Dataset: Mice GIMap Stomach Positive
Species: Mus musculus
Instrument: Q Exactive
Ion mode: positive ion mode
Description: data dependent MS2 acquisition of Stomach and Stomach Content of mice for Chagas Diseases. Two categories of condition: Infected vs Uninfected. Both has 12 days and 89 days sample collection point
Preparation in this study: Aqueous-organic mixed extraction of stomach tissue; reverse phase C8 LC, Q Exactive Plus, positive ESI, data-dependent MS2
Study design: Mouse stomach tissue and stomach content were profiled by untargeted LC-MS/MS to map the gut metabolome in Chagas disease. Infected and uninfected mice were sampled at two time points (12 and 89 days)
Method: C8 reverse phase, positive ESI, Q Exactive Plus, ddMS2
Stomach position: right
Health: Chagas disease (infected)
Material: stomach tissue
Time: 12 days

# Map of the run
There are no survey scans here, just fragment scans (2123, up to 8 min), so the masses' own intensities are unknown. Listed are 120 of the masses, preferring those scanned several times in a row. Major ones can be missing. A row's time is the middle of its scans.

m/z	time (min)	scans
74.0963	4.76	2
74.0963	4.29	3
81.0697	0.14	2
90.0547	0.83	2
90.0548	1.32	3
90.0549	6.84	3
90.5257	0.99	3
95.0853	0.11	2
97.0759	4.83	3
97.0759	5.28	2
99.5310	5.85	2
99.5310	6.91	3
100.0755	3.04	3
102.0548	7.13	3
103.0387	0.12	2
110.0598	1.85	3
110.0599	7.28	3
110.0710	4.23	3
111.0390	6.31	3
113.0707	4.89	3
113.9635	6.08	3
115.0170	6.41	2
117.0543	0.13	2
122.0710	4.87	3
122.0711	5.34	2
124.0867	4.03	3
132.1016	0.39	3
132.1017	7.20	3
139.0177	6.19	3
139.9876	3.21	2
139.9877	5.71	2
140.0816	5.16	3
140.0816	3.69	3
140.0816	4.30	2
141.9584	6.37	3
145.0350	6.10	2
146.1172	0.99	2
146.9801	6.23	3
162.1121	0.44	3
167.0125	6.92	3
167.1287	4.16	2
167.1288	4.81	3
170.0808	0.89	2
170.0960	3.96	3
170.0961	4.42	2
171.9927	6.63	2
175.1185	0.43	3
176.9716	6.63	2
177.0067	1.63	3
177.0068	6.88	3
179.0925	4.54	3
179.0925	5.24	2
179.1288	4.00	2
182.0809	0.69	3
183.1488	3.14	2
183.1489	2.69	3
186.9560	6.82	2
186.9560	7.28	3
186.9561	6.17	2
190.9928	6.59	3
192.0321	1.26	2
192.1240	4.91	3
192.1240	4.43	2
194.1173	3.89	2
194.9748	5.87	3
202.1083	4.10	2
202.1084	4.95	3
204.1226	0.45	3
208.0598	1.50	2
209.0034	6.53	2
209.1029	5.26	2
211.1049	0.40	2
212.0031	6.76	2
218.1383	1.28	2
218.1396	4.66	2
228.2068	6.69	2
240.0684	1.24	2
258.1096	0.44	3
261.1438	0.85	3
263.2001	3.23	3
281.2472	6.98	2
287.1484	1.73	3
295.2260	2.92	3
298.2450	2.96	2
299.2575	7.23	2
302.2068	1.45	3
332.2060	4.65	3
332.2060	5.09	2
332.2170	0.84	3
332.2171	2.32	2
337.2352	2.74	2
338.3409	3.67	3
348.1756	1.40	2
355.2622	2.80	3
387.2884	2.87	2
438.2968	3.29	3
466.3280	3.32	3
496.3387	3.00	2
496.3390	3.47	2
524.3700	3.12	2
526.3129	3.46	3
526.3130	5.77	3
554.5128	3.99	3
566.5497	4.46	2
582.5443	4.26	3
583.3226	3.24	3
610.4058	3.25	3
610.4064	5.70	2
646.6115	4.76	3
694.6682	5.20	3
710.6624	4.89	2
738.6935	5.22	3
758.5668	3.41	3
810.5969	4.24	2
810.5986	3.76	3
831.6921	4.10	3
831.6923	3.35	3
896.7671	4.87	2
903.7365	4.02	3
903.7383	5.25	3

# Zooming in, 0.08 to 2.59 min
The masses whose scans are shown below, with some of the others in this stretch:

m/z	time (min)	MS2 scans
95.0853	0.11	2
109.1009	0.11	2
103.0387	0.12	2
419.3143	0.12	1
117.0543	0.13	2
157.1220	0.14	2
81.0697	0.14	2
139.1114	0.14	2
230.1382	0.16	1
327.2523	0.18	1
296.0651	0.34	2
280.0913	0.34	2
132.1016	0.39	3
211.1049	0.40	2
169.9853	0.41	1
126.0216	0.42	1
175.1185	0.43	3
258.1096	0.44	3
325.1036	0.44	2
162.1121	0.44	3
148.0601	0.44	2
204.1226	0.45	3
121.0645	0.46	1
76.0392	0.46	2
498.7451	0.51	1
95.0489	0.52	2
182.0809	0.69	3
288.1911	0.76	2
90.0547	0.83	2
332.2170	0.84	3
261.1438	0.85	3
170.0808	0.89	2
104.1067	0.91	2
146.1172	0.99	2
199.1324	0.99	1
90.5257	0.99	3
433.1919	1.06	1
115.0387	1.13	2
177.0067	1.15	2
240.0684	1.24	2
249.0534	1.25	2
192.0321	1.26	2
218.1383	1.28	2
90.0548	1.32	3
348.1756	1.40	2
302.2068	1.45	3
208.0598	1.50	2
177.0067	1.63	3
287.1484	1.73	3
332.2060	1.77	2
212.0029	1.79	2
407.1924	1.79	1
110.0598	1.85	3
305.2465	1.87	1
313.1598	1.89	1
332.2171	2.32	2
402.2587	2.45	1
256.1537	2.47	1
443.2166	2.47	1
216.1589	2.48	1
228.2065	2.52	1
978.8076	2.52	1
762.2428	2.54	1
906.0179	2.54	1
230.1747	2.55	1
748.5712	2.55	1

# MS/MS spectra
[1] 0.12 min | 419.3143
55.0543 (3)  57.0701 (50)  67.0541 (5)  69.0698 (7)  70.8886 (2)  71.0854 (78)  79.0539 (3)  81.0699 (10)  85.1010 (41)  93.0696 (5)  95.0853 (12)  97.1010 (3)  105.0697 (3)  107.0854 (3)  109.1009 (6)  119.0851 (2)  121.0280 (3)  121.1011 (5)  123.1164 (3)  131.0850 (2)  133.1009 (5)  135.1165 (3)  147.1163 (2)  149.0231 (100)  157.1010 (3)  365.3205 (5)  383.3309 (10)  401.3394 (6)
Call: [M+H]+ of C26H42O4. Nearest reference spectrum Diisononyl phthalate, CC(C)CCCCCCOC(=O)c1ccccc1C(=O)OCCCCCCC(C)C; the fit is partial, so an isomer is as likely.
Annotated peaks: 57.0701 = C4H9+; 71.0854 = C5H11+; 85.1010 = C6H13+; 121.0280 = C7H5O2+; 149.0231 = C8H5O3+

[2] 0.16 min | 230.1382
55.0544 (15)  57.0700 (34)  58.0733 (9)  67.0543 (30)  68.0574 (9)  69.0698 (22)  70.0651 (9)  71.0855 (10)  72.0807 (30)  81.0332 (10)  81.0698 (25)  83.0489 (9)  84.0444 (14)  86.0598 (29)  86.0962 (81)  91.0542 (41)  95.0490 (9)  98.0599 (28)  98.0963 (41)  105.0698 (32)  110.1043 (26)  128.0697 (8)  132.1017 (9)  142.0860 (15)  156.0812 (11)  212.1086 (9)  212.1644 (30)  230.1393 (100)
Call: Ion formula C11H20NO4+; adduct and structure open.
Annotated peaks: 55.0544 = C4H7+; 57.0700 = C4H9+; 67.0543 = C5H7+; 69.0698 = C5H9+; 70.0651 = C4H8N+; 71.0855 = C5H11+; 72.0807 = C4H10N+; 81.0332 = C5H5O+; 81.0698 = C6H9+; 83.0489 = C5H7O+; 84.0444 = C4H6NO+; 86.0598 = C4H8NO+; 86.0962 = C5H12N+; 91.0542 = C7H7+; 95.0490 = C6H7O+; 98.0599 = C5H8NO+; 98.0963 = C6H12N+; 105.0698 = C8H9+; 128.0697 = C6H10NO2+; 132.1017 = C6H14NO2+ (loss of C5H6O2); 142.0860 = C7H12NO2+ (loss of C4H8O2); 230.1393 = precursor

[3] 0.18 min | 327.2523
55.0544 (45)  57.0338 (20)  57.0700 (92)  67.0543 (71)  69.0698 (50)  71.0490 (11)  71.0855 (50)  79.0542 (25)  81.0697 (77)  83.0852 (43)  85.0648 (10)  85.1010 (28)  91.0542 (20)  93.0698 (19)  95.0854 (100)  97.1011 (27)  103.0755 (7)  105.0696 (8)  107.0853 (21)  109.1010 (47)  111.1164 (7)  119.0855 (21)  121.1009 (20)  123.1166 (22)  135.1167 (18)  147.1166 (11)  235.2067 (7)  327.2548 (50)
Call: Formula C19H34O4, ion [M+H]+. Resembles Avocadyne Acetate (C#CCCCCCCCCCCCC(O)CC(O)COC(C)=O) but not peak for peak; possibly an isomer. Alternative with the same formula: Neodihydroprotolichesterinic acid.
Annotated peaks: 55.0544 = C4H7+; 57.0700 = C4H9+; 67.0543 = C5H7+; 69.0698 = C5H9+; 71.0490 = C4H7O+; 79.0542 = C6H7+; 81.0697 = C6H9+; 83.0852 = C6H11+; 85.0648 = C5H9O+; 91.0542 = C7H7+; 93.0698 = C7H9+; 95.0854 = C7H11+; 97.1011 = C7H13+; 105.0696 = C8H9+; 107.0853 = C8H11+; 109.1010 = C8H13+; 119.0855 = C9H11+; 121.1009 = C9H13+; 123.1166 = C9H15+; 135.1167 = C10H15+; 147.1166 = C11H15+; 327.2548 = precursor

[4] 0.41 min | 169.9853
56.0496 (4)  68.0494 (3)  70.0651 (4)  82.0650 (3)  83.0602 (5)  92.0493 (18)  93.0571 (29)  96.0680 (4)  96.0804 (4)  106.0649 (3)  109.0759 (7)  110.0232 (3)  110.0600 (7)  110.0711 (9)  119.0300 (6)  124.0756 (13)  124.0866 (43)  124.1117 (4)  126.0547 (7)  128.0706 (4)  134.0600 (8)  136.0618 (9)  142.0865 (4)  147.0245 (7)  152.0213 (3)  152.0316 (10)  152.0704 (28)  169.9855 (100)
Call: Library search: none. No formula scored well.

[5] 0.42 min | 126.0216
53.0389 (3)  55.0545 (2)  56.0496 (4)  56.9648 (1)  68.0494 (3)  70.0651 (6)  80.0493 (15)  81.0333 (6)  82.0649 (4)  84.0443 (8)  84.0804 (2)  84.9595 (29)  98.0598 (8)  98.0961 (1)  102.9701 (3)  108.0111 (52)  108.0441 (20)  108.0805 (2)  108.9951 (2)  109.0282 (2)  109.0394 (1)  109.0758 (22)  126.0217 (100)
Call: C2H7NO3S, seen as [M+H]+; assigned to Taurine, NCCS(=O)(=O)O.

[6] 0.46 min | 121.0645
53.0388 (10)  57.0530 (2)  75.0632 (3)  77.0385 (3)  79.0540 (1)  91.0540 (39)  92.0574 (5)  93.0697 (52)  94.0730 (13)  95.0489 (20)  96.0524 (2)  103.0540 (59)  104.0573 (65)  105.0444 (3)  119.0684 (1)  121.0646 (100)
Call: Ion formula C8H9O+; adduct and structure open.
Annotated peaks: 53.0388 = C4H5+ (loss of C4H4O); 77.0385 = C6H5+ (loss of C2H4O); 91.0540 = C7H7+ (loss of CH2O); 93.0697 = C7H9+ (loss of CO); 95.0489 = C6H7O+ (loss of C2H2); 103.0540 = C8H7+ (loss of H2O); 121.0646 = precursor

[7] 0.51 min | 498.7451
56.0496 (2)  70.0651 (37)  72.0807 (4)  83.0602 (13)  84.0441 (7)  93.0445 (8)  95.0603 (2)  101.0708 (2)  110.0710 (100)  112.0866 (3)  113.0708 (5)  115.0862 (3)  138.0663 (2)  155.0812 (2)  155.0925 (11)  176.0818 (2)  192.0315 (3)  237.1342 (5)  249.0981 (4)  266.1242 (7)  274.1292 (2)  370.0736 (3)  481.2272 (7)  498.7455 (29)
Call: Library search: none. No formula scored well. Fragments with one fitting formula: 155.0925 C6H11N4O+, 110.0710 C5H8N3+, 93.0445 C5H5N2+, 84.0441 C4H6NO+, 83.0602 C4H7N2+, 70.0651 C4H8N+.

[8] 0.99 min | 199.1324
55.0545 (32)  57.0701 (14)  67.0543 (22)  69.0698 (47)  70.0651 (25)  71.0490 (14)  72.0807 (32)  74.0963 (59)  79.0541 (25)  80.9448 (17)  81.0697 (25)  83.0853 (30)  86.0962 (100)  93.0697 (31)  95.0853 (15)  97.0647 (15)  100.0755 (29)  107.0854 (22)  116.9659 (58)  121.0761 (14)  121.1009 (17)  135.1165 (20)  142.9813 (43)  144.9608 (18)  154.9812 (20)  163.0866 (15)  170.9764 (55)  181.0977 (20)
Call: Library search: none. No formula scored well. Mass differences fit CH2O2 + H2O to 135.1165. Fragments with one fitting formula: 135.1165 C10H15+, 121.1009 C9H13+, 107.0854 C8H11+, 97.0647 C6H9O+, 95.0853 C7H11+, 93.0697 C7H9+, 83.0853 C6H11+, 81.0697 C6H9+, 79.0541 C6H7+, 74.0963 C4H12N+, 71.0490 C4H7O+, 69.0698 C5H9+, 67.0543 C5H7+, 57.0701 C4H9+, 55.0545 C4H7+.

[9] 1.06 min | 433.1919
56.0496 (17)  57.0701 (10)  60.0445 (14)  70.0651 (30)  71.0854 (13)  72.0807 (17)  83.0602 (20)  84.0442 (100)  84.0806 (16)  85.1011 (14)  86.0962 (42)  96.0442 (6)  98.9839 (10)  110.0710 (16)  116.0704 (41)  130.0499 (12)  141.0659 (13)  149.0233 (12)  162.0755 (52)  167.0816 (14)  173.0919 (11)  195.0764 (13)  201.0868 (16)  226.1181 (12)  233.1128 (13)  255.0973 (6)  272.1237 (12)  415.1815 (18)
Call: Best ion formula, uncertain: C17H29N4O9+.
Annotated peaks: 56.0496 = C3H6N+; 57.0701 = C4H9+; 60.0445 = C2H6NO+; 70.0651 = C4H8N+; 71.0854 = C5H11+; 72.0807 = C4H10N+; 83.0602 = C4H7N2+; 84.0442 = C4H6NO+; 84.0806 = C5H10N+; 85.1011 = C6H13+; 86.0962 = C5H12N+; 96.0442 = C5H6NO+; 110.0710 = C5H8N3+; 116.0704 = C5H10NO2+; 130.0499 = C5H8NO3+; 141.0659 = C6H9N2O2+; 149.0233 = C8H5O3+; 162.0755 = C6H12NO4+; 167.0816 = C8H11N2O2+; 173.0919 = C7H13N2O3+; 195.0764 = C9H11N2O3+; 201.0868 = C8H13N2O4+; 226.1181 = C10H16N3O3+; 233.1128 = C9H17N2O5+; 255.0973 = C11H15N2O5+; 272.1237 = C11H18N3O5+; 415.1815 = C17H27N4O8+ (loss of H2O)

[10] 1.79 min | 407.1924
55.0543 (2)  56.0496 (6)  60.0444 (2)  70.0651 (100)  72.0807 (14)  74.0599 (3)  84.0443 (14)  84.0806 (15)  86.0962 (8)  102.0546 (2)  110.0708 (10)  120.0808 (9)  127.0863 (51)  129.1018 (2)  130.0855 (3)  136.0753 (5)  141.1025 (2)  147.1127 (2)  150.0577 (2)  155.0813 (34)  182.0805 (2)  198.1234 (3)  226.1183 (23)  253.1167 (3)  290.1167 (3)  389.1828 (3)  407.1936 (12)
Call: Best ion formula, uncertain: C19H27N4O6+. Another ion of the same compound would help confirm this.
Annotated peaks: 56.0496 = C3H6N+; 70.0651 = C4H8N+; 72.0807 = C4H10N+; 84.0443 = C4H6NO+; 84.0806 = C5H10N+; 86.0962 = C5H12N+; 110.0708 = C5H8N3+; 120.0808 = C8H10N+; 127.0863 = C6H11N2O+; 136.0753 = C8H10NO+; 155.0813 = C7H11N2O2+; 226.1183 = C10H16N3O3+; 407.1936 = precursor

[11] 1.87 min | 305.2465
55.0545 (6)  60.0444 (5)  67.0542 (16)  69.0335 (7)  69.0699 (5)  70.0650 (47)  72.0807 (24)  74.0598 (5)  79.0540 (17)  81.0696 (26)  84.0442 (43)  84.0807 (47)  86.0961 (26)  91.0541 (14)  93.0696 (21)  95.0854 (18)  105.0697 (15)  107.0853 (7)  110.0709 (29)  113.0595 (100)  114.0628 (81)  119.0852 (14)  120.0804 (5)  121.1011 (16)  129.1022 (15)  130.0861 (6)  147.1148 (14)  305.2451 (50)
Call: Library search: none. No formula scored well. Fragments with one fitting formula: 121.1011 C9H13+, 119.0852 C9H11+, 113.0595 C6H9O2+, 107.0853 C8H11+, 105.0697 C8H9+, 95.0854 C7H11+, 93.0696 C7H9+, 91.0541 C7H7+, 86.0961 C5H12N+, 84.0807 C5H10N+, 84.0442 C4H6NO+, 81.0696 C6H9+, 79.0540 C6H7+, 74.0598 C3H8NO+, 72.0807 C4H10N+, 70.0650 C4H8N+, 69.0335 C4H5O+, 67.0542 C5H7+, 55.0545 C4H7+.

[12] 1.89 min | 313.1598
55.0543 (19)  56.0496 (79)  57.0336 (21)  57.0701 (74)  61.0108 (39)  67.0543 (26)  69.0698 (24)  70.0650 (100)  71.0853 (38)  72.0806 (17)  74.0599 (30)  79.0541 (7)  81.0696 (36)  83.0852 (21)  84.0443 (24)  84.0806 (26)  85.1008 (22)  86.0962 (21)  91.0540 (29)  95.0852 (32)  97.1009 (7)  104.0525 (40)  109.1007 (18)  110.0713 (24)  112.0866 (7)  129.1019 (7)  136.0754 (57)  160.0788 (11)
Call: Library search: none. Tentative formulas, best first: C11H25N2O8+, score 0.45. Fragments with one fitting formula: 129.1019 C6H13N2O+, 112.0866 C5H10N3+, 110.0713 C5H8N3+, 109.1007 C8H13+, 97.1009 C7H13+, 95.0852 C7H11+, 91.0540 C7H7+, 86.0962 C5H12N+, 85.1008 C6H13+, 84.0806 C5H10N+, 84.0443 C4H6NO+, 83.0852 C6H11+, 81.0696 C6H9+, 79.0541 C6H7+, 74.0599 C3H8NO+, 72.0806 C4H10N+, 71.0853 C5H11+, 70.0650 C4H8N+, 69.0698 C5H9+, 67.0543 C5H7+, 57.0701 C4H9+, 57.0336 C3H5O+, 56.0496 C3H6N+, 55.0543 C4H7+.

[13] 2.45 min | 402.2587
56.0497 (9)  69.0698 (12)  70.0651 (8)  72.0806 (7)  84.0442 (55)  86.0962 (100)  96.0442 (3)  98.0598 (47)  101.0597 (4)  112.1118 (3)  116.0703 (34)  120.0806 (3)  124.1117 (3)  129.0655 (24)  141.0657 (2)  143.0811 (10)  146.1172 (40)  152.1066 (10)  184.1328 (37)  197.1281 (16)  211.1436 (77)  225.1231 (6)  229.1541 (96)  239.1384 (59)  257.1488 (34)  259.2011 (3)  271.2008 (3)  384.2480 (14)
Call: C19H36N3O6+; most likely C19H35N3O6 as [M+H]+. No structure assigned. Likely class: Polypeptides.
Annotated peaks: 56.0497 = C3H6N+; 69.0698 = C5H9+; 70.0651 = C4H8N+; 72.0806 = C4H10N+; 84.0442 = C4H6NO+; 86.0962 = C5H12N+; 98.0598 = C5H8NO+; 116.0703 = C5H10NO2+; 129.0655 = C5H9N2O2+; 143.0811 = C6H11N2O2+; 146.1172 = C7H16NO2+; 152.1066 = C9H14NO+; 184.1328 = C10H18NO2+; 197.1281 = C10H17N2O2+; 211.1436 = C11H19N2O2+; 225.1231 = C11H17N2O3+; 229.1541 = C11H21N2O3+; 239.1384 = C12H19N2O3+; 257.1488 = C12H21N2O4+; 384.2480 = C19H34N3O5+ (loss of H2O)

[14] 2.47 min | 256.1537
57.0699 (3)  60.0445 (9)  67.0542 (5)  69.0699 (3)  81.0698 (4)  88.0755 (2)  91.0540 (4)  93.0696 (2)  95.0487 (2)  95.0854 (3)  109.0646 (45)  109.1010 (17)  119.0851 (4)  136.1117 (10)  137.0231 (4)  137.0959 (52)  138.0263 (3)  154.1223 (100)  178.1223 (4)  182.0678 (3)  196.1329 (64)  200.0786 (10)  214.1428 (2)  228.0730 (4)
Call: Ion formula C13H22NO4+; adduct and structure open.
Annotated peaks: 60.0445 = C2H6NO+; 67.0542 = C5H7+; 91.0540 = C7H7+; 109.0646 = C7H9O+; 109.1010 = C8H13+; 136.1117 = C9H14N+; 137.0959 = C9H13O+; 154.1223 = C9H16NO+; 196.1329 = C11H18NO2+ (loss of C2H4O2)

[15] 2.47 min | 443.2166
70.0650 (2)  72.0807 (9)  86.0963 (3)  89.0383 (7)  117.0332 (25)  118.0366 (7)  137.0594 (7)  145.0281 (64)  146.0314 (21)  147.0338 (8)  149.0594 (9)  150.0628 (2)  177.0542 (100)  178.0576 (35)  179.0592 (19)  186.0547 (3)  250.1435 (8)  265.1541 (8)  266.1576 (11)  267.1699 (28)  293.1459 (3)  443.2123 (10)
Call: Ion formula C24H31N2O6+; adduct and structure open. Likely class: Cinnamic acids and derivatives.
Annotated peaks: 72.0807 = C4H10N+; 89.0383 = C7H5+; 117.0332 = C8H5O+; 137.0594 = C8H9O2+; 145.0281 = C9H5O2+; 149.0594 = C9H9O2+; 177.0542 = C10H9O3+; 250.1435 = C14H20NO3+; 265.1541 = C14H21N2O3+; 267.1699 = C14H23N2O3+; 443.2123 = precursor

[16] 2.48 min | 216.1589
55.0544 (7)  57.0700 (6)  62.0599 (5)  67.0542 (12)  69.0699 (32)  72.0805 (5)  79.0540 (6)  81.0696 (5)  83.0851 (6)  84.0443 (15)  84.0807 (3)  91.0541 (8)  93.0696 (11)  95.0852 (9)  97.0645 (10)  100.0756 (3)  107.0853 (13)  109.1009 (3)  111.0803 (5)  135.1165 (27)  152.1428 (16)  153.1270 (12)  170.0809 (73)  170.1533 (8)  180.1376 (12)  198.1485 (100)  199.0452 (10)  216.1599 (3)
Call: C11H22NO3+; most likely C11H21NO3 as [M+H]+. No structure assigned.
Annotated peaks: 55.0544 = C4H7+; 57.0700 = C4H9+; 62.0599 = C2H8NO+; 67.0542 = C5H7+; 69.0699 = C5H9+; 72.0805 = C4H10N+; 79.0540 = C6H7+; 81.0696 = C6H9+; 83.0851 = C6H11+; 84.0443 = C4H6NO+; 91.0541 = C7H7+; 93.0696 = C7H9+; 95.0852 = C7H11+; 97.0645 = C6H9O+; 107.0853 = C8H11+; 111.0803 = C7H11O+; 135.1165 = C10H15+; 152.1428 = C10H18N+ (loss of CH2O2 + H2O); 153.1270 = C10H17O+ (loss of CH5NO2); 170.1533 = C10H20NO+ (loss of CH2O2); 180.1376 = C11H18NO+ (loss of 2 H2O); 198.1485 = C11H20NO2+ (loss of H2O); 216.1599 = precursor

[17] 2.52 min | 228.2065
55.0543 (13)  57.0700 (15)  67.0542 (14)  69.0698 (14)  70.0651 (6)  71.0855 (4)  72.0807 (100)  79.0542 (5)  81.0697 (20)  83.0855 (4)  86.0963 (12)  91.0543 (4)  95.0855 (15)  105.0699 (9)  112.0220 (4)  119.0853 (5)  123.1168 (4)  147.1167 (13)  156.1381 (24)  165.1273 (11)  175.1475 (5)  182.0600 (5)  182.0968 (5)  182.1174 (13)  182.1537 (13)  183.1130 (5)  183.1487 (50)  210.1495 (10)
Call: Ion formula C12H26N3O+; adduct and structure open.
Annotated peaks: 55.0543 = C4H7+; 57.0700 = C4H9+; 67.0542 = C5H7+; 69.0698 = C5H9+; 70.0651 = C4H8N+; 71.0855 = C5H11+; 72.0807 = C4H10N+; 79.0542 = C6H7+; 81.0697 = C6H9+; 83.0855 = C6H11+; 86.0963 = C5H12N+; 91.0543 = C7H7+; 95.0855 = C7H11+; 105.0699 = C8H9+; 119.0853 = C9H11+; 123.1168 = C9H15+; 156.1381 = C9H18NO+ (loss of C3H8N2); 182.1537 = C11H20NO+ (loss of CH6N2); 183.1487 = C10H19N2O+ (loss of C2H7N)

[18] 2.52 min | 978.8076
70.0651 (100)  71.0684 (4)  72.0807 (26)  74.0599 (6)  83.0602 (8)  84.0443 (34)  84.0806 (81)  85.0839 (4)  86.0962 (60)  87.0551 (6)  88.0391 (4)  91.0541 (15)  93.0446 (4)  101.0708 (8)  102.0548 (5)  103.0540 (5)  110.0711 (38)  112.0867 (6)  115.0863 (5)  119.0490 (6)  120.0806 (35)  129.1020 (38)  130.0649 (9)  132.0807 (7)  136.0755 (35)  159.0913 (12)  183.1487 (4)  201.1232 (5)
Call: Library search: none. No formula scored well. Fragments with one fitting formula: 159.0913 C10H11N2+, 136.0755 C8H10NO+, 132.0807 C9H10N+, 130.0649 C9H8N+, 129.1020 C6H13N2O+, 120.0806 C8H10N+, 112.0867 C5H10N3+, 110.0711 C5H8N3+, 103.0540 C8H7+, 102.0548 C4H8NO2+, 101.0708 C4H9N2O+, 91.0541 C7H7+, 87.0551 C3H7N2O+, 86.0962 C5H12N+, 84.0806 C5H10N+, 84.0443 C4H6NO+, 83.0602 C4H7N2+, 74.0599 C3H8NO+, 72.0807 C4H10N+, 70.0651 C4H8N+.

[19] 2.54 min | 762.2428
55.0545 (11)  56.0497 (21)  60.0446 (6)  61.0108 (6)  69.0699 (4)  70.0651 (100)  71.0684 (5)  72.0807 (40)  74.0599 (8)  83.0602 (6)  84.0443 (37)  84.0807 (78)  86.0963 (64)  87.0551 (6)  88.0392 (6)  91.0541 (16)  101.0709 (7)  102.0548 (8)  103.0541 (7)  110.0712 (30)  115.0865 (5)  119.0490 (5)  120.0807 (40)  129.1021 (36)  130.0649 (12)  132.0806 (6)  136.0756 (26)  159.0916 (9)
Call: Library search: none. No formula scored well. Fragments with one fitting formula: 159.0916 C10H11N2+, 136.0756 C8H10NO+, 132.0806 C9H10N+, 130.0649 C9H8N+, 129.1021 C6H13N2O+, 120.0807 C8H10N+, 110.0712 C5H8N3+, 103.0541 C8H7+, 102.0548 C4H8NO2+, 101.0709 C4H9N2O+, 91.0541 C7H7+, 88.0392 C3H6NO2+, 87.0551 C3H7N2O+, 86.0963 C5H12N+, 84.0807 C5H10N+, 84.0443 C4H6NO+, 83.0602 C4H7N2+, 74.0599 C3H8NO+, 72.0807 C4H10N+, 70.0651 C4H8N+, 60.0446 C2H6NO+, 56.0497 C3H6N+, 55.0545 C4H7+.

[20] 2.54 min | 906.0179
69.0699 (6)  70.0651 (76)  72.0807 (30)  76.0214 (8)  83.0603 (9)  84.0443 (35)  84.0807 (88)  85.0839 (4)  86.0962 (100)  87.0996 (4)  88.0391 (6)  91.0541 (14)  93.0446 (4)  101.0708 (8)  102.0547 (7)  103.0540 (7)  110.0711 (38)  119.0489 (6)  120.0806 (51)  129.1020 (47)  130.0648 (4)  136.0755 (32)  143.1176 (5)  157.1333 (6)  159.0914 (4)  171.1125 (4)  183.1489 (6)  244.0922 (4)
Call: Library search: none. No formula scored well. Fragments with one fitting formula: 157.1333 C8H17N2O+, 136.0755 C8H10NO+, 129.1020 C6H13N2O+, 120.0806 C8H10N+, 110.0711 C5H8N3+, 103.0540 C8H7+, 102.0547 C4H8NO2+, 101.0708 C4H9N2O+, 91.0541 C7H7+, 88.0391 C3H6NO2+, 86.0962 C5H12N+, 84.0807 C5H10N+, 84.0443 C4H6NO+, 83.0603 C4H7N2+, 72.0807 C4H10N+, 70.0651 C4H8N+, 69.0699 C5H9+.

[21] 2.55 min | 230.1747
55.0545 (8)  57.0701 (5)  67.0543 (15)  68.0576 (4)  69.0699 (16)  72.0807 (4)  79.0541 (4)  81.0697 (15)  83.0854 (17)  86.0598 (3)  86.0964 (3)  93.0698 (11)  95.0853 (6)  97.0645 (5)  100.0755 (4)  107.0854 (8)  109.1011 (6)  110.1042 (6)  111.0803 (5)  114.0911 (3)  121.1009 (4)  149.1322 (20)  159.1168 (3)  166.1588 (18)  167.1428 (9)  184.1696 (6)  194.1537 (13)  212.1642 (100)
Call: C12H24NO3+; most likely C12H23NO3 as [M+H]+. No structure assigned.
Possible structures for C12H23NO3 [M+H]+ (probability): 12-amino-12-oxododecanoic acid, NC(=O)CCCCCCCCCCC(=O)O (in silico) (0.21); not listed (0.79)
Annotated peaks: 55.0545 = C4H7+; 57.0701 = C4H9+; 67.0543 = C5H7+; 69.0699 = C5H9+; 72.0807 = C4H10N+; 79.0541 = C6H7+; 81.0697 = C6H9+; 83.0854 = C6H11+; 93.0698 = C7H9+; 95.0853 = C7H11+; 97.0645 = C6H9O+; 100.0755 = C5H10NO+; 107.0854 = C8H11+; 109.1011 = C8H13+; 111.0803 = C7H11O+; 121.1009 = C9H13+; 149.1322 = C11H17+; 166.1588 = C11H20N+ (loss of CH2O2 + H2O); 167.1428 = C11H19O+ (loss of CH5NO2); 184.1696 = C11H22NO+ (loss of CH2O2); 194.1537 = C12H20NO+ (loss of 2 H2O); 212.1642 = C12H22NO2+ (loss of H2O)

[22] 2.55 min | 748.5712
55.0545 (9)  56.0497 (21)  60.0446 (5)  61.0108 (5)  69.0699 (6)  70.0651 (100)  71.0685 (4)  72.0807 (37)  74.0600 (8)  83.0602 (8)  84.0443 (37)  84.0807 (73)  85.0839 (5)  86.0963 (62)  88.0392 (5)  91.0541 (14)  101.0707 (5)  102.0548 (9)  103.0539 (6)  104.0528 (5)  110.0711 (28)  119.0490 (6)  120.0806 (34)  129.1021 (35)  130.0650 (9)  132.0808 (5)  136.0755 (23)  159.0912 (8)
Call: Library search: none. No formula scored well. Fragments with one fitting formula: 159.0912 C10H11N2+, 136.0755 C8H10NO+, 130.0650 C9H8N+, 129.1021 C6H13N2O+, 120.0806 C8H10N+, 110.0711 C5H8N3+, 103.0539 C8H7+, 102.0548 C4H8NO2+, 101.0707 C4H9N2O+, 91.0541 C7H7+, 88.0392 C3H6NO2+, 86.0963 C5H12N+, 84.0807 C5H10N+, 84.0443 C4H6NO+, 83.0602 C4H7N2+, 74.0600 C3H8NO+, 72.0807 C4H10N+, 70.0651 C4H8N+, 69.0699 C5H9+, 56.0497 C3H6N+, 55.0545 C4H7+.

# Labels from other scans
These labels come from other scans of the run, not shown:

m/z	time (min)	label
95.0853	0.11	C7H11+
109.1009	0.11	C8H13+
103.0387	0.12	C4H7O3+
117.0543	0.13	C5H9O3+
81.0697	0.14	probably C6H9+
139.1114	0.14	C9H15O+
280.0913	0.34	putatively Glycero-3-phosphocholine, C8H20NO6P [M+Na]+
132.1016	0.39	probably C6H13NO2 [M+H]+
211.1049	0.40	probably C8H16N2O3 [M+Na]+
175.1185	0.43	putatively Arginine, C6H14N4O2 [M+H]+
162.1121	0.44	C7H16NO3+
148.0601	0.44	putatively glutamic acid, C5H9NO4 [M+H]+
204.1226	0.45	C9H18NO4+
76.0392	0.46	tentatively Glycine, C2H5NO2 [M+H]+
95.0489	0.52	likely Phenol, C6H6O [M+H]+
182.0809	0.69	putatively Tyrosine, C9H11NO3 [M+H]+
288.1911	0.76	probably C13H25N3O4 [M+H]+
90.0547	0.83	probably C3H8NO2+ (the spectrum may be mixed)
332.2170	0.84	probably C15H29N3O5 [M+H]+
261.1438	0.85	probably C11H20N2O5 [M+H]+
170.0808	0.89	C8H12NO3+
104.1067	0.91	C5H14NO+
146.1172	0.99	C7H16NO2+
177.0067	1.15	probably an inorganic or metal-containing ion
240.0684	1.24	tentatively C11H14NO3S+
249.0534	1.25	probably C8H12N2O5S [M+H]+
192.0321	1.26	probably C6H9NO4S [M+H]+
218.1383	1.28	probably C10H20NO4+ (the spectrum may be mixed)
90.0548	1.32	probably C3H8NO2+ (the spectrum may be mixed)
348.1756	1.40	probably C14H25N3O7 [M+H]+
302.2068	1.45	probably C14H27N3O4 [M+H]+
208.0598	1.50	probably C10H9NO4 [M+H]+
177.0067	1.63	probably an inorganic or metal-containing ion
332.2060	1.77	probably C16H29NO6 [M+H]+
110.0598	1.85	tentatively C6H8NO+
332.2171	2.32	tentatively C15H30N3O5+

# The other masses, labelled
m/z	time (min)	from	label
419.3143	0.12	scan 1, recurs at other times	tentatively Diisononyl phthalate or an isomer, C26H42O4 [M+H]+, usually a lab contaminant (perhaps background, or a peak's tail)
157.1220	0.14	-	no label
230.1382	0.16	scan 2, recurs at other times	C11H20NO4+ (perhaps background, or a peak's tail)
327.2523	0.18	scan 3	tentatively Avocadyne Acetate or an isomer, C19H34O4 [M+H]+
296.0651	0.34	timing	probably [M+K]+ of the molecule that gives 280.0913 (putatively Glycero-3-phosphocholine)
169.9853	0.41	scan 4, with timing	probably [M+2Na-H]+ of the molecule that gives 126.0216 (likely Taurine)
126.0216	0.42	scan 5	likely Taurine, C2H7NO3S [M+H]+
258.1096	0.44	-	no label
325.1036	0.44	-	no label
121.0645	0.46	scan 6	C8H9O+
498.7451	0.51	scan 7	no label
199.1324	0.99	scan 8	no label
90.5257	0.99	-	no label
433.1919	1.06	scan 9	tentatively C17H29N4O9+
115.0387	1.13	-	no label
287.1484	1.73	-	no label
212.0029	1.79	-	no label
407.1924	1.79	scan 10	tentatively C19H27N4O6+
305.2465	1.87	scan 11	no label
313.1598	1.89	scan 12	no label
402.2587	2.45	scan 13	probably C19H35N3O6 [M+H]+
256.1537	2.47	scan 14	C13H22NO4+
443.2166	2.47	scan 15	C24H31N2O6+
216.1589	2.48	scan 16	probably C11H21NO3 [M+H]+
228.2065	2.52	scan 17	C12H26N3O+
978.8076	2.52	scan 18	no label
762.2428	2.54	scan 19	no label
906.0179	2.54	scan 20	no label
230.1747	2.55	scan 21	probably C12H23NO3 [M+H]+
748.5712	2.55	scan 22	no label

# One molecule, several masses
- At 0.34 min, 2 masses probably come from one molecule, putatively Glycero-3-phosphocholine (C8H20NO6P): 280.0913 [M+Na]+ and 296.0651 [M+K]+.
- At 0.42 min, 2 masses probably come from one molecule, likely Taurine (C2H7NO3S): 126.0216 [M+H]+ and 169.9853 [M+2Na-H]+.